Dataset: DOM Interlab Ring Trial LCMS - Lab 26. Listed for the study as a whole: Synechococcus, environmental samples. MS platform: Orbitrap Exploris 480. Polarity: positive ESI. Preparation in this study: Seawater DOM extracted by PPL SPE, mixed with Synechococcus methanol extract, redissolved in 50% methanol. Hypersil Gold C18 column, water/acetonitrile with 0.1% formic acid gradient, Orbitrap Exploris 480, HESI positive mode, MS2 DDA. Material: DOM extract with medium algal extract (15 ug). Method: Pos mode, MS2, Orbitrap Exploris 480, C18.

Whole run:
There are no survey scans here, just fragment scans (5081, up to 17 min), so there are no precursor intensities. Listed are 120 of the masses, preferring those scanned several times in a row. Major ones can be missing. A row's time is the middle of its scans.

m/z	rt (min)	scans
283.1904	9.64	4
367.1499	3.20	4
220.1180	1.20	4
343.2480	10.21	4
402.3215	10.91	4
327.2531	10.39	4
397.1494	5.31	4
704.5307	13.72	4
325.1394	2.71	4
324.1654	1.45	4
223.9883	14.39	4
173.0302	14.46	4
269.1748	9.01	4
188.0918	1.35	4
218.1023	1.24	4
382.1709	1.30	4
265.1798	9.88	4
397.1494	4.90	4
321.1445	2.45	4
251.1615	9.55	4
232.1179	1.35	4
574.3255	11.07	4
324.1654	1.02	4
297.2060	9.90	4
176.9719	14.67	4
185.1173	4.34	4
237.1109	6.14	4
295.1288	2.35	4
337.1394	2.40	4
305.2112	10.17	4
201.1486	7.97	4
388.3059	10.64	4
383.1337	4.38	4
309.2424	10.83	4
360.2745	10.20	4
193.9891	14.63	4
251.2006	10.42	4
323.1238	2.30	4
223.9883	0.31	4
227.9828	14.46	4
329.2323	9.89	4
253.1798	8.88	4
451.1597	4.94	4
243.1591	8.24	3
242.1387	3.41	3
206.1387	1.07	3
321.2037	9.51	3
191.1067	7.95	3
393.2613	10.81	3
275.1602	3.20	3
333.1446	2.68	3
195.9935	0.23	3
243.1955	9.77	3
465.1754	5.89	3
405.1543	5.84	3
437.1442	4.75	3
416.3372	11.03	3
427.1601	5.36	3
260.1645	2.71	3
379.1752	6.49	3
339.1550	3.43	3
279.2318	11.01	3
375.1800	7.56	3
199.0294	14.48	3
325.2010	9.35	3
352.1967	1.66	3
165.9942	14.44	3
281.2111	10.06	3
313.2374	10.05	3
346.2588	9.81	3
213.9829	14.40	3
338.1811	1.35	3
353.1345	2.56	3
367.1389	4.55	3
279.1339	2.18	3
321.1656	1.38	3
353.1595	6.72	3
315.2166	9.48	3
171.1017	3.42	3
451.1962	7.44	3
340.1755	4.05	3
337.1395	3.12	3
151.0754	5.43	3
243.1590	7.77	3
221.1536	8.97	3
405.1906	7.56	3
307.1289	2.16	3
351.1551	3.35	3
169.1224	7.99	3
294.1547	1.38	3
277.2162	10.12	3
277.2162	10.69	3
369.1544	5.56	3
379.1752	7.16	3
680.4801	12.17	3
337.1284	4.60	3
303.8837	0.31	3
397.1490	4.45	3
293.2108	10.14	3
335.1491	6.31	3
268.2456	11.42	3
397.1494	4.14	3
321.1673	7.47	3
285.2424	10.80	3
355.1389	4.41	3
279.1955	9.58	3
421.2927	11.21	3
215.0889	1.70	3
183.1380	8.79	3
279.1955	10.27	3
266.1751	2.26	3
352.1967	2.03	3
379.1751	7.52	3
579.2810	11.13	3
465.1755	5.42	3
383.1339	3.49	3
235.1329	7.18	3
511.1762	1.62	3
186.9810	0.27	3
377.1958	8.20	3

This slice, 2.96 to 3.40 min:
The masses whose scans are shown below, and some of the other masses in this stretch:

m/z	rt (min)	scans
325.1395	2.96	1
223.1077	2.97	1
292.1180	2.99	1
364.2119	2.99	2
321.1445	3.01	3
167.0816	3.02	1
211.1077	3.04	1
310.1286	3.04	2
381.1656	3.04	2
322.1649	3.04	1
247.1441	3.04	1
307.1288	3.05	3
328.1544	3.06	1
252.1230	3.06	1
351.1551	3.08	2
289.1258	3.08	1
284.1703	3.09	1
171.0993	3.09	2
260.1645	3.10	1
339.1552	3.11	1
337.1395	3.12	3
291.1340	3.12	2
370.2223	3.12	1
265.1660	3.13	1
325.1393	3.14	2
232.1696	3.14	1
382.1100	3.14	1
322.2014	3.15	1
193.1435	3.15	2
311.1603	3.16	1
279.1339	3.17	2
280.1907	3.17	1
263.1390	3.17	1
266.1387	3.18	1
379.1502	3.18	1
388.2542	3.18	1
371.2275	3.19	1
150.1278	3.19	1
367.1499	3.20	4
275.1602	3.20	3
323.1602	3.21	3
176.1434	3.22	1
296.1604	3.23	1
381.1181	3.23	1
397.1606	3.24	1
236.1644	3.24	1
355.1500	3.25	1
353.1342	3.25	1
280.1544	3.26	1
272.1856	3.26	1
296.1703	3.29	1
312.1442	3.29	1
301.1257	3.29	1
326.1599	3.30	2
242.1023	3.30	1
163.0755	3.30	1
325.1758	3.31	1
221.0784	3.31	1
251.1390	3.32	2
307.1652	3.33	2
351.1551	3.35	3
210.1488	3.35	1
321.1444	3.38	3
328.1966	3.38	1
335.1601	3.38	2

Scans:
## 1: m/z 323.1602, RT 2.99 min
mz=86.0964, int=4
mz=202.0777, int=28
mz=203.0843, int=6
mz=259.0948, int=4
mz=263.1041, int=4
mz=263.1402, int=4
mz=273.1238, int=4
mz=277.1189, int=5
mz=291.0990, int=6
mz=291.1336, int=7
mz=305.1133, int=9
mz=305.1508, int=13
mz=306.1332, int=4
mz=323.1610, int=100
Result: Best ion formula, uncertain: C16H23N2O5+. The call may need more than this one scan.

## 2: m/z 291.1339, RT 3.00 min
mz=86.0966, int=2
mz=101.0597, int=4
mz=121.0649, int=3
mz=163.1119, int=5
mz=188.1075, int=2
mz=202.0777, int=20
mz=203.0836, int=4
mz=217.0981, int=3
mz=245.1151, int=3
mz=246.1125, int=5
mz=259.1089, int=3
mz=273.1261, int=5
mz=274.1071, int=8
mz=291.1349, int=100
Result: Best ion formula, uncertain: C15H19N2O4+. Another ion of the same compound would help confirm this.

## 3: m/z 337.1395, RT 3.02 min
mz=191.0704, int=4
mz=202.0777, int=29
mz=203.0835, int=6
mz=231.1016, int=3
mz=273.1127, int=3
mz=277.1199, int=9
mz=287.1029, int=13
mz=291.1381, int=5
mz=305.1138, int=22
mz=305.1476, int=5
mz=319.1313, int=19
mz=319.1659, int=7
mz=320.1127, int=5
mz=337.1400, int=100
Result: Best ion formula, uncertain: C16H21N2O6+.

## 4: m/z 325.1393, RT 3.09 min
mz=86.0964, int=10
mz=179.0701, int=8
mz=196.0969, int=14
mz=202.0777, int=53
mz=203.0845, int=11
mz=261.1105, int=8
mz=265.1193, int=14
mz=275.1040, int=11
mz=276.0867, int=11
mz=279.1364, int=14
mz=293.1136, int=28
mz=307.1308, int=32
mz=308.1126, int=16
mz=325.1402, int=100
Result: Ion formula C15H21N2O6+; adduct and structure open.

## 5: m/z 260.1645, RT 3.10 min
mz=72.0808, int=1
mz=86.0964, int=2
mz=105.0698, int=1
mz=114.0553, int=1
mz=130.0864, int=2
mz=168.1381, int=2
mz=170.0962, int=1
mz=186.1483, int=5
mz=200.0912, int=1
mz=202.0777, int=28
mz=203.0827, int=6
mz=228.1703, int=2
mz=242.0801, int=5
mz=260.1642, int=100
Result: Best ion formula, uncertain: C16H22NO2+.

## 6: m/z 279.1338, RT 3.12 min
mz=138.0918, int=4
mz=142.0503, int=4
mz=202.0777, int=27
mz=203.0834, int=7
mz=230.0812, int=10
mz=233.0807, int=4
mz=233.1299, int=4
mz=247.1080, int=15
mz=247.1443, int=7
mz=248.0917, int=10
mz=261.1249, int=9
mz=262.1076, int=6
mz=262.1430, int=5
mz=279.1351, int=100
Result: Ion formula C14H19N2O4+; adduct and structure open. This scan alone may not settle the call.

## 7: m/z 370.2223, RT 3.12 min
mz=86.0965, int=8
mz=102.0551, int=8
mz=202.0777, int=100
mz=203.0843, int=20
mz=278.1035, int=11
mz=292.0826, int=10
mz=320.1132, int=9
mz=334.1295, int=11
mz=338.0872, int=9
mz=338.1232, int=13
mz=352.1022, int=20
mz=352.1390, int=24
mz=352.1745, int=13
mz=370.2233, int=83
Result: Tentative formulas, best first: C19H32NO6+ 0.28. Low-mass fragments fit 102.0551 C4H8NO2+, 86.0965 C5H12N+.

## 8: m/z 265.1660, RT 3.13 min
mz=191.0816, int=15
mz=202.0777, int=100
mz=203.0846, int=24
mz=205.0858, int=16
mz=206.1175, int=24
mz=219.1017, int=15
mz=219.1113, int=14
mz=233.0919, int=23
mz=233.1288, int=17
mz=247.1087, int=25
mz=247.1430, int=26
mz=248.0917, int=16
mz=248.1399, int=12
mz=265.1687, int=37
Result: Mass differences fit NH3 to 248.1399.

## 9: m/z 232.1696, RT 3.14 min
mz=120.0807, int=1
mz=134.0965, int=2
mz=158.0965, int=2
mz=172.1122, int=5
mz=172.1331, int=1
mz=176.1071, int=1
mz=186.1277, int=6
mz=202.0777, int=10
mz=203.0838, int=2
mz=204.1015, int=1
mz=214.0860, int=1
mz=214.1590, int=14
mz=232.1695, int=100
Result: C15H22NO+; most likely C15H21NO as [M+H]+. No structure assigned. Estimated probability 0.77.
Peak assignments:
232.1695: C15H22NO+ (precursor)
214.1590: C15H20N+
186.1277: C13H16N+
172.1122: C12H14N+
158.0965: C11H12N+
134.0965: C9H12N+

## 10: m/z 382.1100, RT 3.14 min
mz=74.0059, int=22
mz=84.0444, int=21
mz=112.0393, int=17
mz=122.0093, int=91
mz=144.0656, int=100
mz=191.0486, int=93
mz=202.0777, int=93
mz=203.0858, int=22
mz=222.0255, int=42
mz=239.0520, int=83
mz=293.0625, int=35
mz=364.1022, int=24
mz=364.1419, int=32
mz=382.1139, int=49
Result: C13H24N3O6S2+; most likely C13H23N3O6S2 as [M+H]+. No structure assigned. Estimated probability 0.89. Likely class: Carboxylic acids and derivatives.
Peak assignments:
382.1139: C13H24N3O6S2+ (precursor)
293.0625: C10H17N2O4S2+
239.0520: C7H15N2O3S2+
222.0255: C7H12NO3S2+
191.0486: C6H11N2O3S+
144.0656: C6H10NO3+
112.0393: C5H6NO2+
84.0444: C4H6NO+
74.0059: C2H4NS+

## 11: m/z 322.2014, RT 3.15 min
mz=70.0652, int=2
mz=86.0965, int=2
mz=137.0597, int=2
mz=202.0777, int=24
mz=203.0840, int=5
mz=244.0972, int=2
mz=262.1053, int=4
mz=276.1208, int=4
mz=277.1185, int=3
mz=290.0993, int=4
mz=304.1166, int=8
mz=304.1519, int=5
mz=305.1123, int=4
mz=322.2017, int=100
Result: Best ion formula, uncertain: C18H28NO4+. The call may need more than this one scan.

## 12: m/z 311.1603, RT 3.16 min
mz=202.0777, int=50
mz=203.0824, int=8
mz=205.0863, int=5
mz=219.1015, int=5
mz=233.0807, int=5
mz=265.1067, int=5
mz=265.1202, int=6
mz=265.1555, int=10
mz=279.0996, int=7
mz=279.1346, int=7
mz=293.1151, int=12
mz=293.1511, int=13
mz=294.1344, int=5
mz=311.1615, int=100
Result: Ion formula C15H23N2O5+; adduct and structure open. Another ion of the same compound would help confirm this.

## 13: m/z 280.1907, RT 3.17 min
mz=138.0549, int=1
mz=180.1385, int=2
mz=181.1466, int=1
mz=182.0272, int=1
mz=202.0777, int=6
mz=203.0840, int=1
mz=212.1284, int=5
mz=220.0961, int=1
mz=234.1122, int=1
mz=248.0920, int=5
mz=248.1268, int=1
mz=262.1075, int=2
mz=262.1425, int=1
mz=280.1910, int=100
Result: Best ion formula, uncertain: C16H26NO3+. The call may need more than this one scan.

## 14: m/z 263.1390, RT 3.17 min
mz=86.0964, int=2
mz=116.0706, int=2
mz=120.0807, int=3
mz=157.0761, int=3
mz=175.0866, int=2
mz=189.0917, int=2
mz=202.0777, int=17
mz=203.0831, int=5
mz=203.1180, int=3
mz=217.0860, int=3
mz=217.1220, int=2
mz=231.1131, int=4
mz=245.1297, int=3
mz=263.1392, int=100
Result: Best ion formula, uncertain: C14H19N2O3+.

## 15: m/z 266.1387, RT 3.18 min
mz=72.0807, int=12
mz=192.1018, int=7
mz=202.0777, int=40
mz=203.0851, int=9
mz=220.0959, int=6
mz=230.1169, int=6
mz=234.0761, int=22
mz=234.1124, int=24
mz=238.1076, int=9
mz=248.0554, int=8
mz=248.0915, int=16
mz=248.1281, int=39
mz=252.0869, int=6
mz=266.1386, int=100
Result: Ion formula C14H20NO4+; adduct and structure open. Estimated probability 1.00.
Peak assignments:
266.1386: C14H20NO4+ (precursor)
248.1281: C14H18NO3+
238.1076: C12H16NO4+
234.1124: C13H16NO3+
230.1169: C14H16NO2+
220.0959: C12H14NO3+
192.1018: C11H14NO2+
72.0807: C4H10N+

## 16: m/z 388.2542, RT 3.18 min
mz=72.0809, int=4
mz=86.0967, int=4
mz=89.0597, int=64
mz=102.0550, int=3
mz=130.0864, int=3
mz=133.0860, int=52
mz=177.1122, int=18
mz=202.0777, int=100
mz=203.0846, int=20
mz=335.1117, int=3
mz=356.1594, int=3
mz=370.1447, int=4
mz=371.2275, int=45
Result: Best ion formula, uncertain: C16H38NO9+. Estimated probability 0.82.
Peak assignments:
371.2275: C16H35O9+
177.1122: C8H17O4+
133.0860: C6H13O3+
89.0597: C4H9O2+

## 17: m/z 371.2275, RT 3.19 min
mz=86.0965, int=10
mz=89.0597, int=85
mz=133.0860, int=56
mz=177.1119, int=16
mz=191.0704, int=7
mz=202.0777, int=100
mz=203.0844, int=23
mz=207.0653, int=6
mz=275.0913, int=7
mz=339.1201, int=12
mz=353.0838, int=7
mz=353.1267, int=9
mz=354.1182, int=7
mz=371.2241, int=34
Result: Low-mass fragments fit 133.0860 C6H13O3+, 89.0597 C4H9O2+, 86.0965 C5H12N+. Possible markers: 133.0860 (polyethylene glycol unit), 89.0597 (polyethylene glycol unit).

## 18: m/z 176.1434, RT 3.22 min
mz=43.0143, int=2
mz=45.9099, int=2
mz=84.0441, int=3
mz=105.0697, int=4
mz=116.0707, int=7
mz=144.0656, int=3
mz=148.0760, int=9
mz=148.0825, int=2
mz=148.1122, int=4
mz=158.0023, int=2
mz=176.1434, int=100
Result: Mass differences fit C2H4 to 148.1122. Low-mass fragments fit 148.1122 C10H14N+, 105.0697 C8H9+.

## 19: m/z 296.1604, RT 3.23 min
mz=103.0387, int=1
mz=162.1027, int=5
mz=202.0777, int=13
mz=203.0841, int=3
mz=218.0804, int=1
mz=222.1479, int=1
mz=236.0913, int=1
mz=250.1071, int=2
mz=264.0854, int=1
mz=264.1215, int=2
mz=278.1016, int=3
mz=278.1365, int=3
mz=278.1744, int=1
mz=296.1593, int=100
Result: Best ion formula, uncertain: C14H22N3O4+. Another ion of the same compound would help confirm this.

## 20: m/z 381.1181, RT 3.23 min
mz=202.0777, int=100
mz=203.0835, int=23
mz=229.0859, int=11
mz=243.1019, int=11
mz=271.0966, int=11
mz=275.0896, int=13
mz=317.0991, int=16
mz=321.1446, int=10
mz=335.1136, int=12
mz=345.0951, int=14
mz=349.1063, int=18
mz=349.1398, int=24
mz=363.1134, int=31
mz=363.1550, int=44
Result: Best ion formula, uncertain: C18H21O9+. Another ion of the same compound would help confirm this.

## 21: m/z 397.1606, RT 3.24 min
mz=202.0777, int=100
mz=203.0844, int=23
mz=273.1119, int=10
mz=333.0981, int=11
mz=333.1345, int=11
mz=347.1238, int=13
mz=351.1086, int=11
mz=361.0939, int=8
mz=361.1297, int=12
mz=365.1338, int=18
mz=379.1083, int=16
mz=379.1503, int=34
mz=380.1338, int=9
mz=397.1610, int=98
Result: Best ion formula, uncertain: C18H25N2O8+. Estimated probability 0.56.
Peak assignments:
397.1610: C18H25N2O8+ (precursor)
380.1338: C18H22NO8+
379.1503: C18H23N2O7+
365.1338: C17H21N2O7+
347.1238: C17H19N2O6+
273.1119: C16H17O4+

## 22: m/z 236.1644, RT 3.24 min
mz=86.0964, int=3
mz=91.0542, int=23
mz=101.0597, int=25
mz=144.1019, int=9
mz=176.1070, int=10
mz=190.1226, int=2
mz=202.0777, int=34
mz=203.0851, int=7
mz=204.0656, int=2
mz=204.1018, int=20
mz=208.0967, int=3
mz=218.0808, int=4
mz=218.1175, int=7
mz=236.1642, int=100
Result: Best ion formula, uncertain: C14H22NO2+. This scan alone may not settle the call.

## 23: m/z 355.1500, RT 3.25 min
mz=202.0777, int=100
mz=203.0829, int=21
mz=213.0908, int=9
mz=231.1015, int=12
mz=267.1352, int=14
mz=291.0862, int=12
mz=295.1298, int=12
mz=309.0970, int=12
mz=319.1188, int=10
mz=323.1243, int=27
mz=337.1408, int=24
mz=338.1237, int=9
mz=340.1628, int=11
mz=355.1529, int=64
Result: Best ion formula, uncertain: C16H23N2O7+. Another ion of the same compound would help confirm this.

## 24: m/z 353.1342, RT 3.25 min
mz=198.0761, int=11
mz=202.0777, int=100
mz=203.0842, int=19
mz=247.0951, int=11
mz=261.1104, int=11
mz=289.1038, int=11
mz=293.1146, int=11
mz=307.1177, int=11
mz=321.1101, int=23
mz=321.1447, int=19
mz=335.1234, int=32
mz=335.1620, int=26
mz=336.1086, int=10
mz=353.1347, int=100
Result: Best ion formula, uncertain: C16H21N2O7+. The call may need more than this one scan.

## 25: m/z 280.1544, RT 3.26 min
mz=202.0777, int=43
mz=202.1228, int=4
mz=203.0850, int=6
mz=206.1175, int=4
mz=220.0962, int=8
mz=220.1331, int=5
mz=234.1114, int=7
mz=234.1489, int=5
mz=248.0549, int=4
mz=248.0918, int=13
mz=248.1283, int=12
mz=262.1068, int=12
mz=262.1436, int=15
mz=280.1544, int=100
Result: Best ion formula, uncertain: C15H22NO4+.

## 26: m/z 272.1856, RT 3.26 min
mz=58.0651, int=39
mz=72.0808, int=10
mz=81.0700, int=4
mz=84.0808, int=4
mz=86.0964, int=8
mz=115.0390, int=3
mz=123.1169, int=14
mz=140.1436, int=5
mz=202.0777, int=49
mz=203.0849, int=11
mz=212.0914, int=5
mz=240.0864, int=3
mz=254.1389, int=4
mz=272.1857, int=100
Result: C14H26NO4+; most likely C14H25NO4 as [M+H]+. No structure assigned. Estimated probability 0.81.
Peak assignments:
272.1857: C14H26NO4+ (precursor)
140.1436: C9H18N+
123.1169: C9H15+
115.0390: C5H7O3+
86.0964: C5H12N+
84.0808: C5H10N+
81.0700: C6H9+
72.0808: C4H10N+
58.0651: C3H8N+
Candidates for C14H25NO4 [M+H]+, with the chance of each:
0.06 CC1(C)CC(OC(=O)CCCC(=O)O)CC(C)(C)N1
0.05 COC(=O)CCC(=O)OC1CC(C)(C)NC(C)(C)C1
0.89 something else

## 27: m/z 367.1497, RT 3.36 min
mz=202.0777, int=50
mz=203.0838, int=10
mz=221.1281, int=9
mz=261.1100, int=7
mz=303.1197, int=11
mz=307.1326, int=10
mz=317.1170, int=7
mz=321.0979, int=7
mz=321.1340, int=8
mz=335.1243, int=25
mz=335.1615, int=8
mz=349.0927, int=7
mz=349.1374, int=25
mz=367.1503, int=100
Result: Mass differences fit CH4O to 335.1243.

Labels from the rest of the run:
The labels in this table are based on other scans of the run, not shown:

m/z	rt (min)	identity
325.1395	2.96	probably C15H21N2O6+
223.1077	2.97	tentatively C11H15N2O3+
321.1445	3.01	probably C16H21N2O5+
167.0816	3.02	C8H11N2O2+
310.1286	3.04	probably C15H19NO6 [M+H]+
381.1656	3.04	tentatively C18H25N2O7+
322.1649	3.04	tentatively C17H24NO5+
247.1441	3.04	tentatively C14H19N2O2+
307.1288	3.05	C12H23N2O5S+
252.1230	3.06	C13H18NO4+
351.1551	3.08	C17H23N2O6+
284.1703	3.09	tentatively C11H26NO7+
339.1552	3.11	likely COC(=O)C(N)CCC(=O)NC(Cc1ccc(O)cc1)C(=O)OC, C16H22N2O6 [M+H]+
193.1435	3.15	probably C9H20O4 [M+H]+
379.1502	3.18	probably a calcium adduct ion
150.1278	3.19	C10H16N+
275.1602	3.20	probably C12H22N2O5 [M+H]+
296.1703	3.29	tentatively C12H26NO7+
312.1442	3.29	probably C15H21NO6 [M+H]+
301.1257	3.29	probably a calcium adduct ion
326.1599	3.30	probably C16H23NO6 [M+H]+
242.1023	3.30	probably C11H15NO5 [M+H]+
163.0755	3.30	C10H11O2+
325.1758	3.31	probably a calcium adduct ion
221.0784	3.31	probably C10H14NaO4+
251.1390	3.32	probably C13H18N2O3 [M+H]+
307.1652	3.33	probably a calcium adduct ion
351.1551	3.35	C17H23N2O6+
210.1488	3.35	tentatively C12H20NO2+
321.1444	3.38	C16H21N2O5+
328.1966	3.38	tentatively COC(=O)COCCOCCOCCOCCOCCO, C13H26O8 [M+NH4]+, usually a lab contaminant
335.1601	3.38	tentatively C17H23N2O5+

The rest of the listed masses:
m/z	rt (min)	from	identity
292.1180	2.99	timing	probably [M+H-H2O]+ of the molecule that gives 310.1286 (C15H19NO6)
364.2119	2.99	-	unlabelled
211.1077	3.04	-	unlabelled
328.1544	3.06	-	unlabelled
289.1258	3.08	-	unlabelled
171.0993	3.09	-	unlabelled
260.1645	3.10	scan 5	tentatively C16H22NO2+
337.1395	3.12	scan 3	tentatively C16H21N2O6+
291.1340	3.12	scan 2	tentatively C15H19N2O4+
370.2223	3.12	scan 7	unlabelled
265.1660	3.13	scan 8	unlabelled
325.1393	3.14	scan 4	probably C15H21N2O6+
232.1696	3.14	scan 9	probably C15H21NO [M+H]+
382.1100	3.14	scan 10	probably C13H23N3O6S2 [M+H]+
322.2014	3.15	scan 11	tentatively C18H28NO4+
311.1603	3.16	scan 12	probably C15H23N2O5+
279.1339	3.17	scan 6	probably C14H19N2O4+
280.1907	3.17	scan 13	tentatively C16H26NO3+
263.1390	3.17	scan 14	tentatively C14H19N2O3+
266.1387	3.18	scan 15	C14H20NO4+
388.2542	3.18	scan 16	tentatively C16H38NO9+
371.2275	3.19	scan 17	unlabelled
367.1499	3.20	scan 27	unlabelled
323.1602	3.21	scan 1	tentatively C16H23N2O5+
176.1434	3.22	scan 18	unlabelled
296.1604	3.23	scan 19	tentatively C14H22N3O4+
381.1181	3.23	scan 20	tentatively C18H21O9+
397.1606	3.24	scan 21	tentatively C18H25N2O8+
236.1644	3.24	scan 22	tentatively C14H22NO2+
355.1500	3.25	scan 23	tentatively C16H23N2O7+
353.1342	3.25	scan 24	tentatively C16H21N2O7+
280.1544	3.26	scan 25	tentatively C15H22NO4+
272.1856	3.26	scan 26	probably C14H25NO4 [M+H]+

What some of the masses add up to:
- At 3.04 min, 2 masses probably come from one molecule, C15H19NO6: 310.1286 [M+H]+ and 292.1180 [M+H-H2O]+.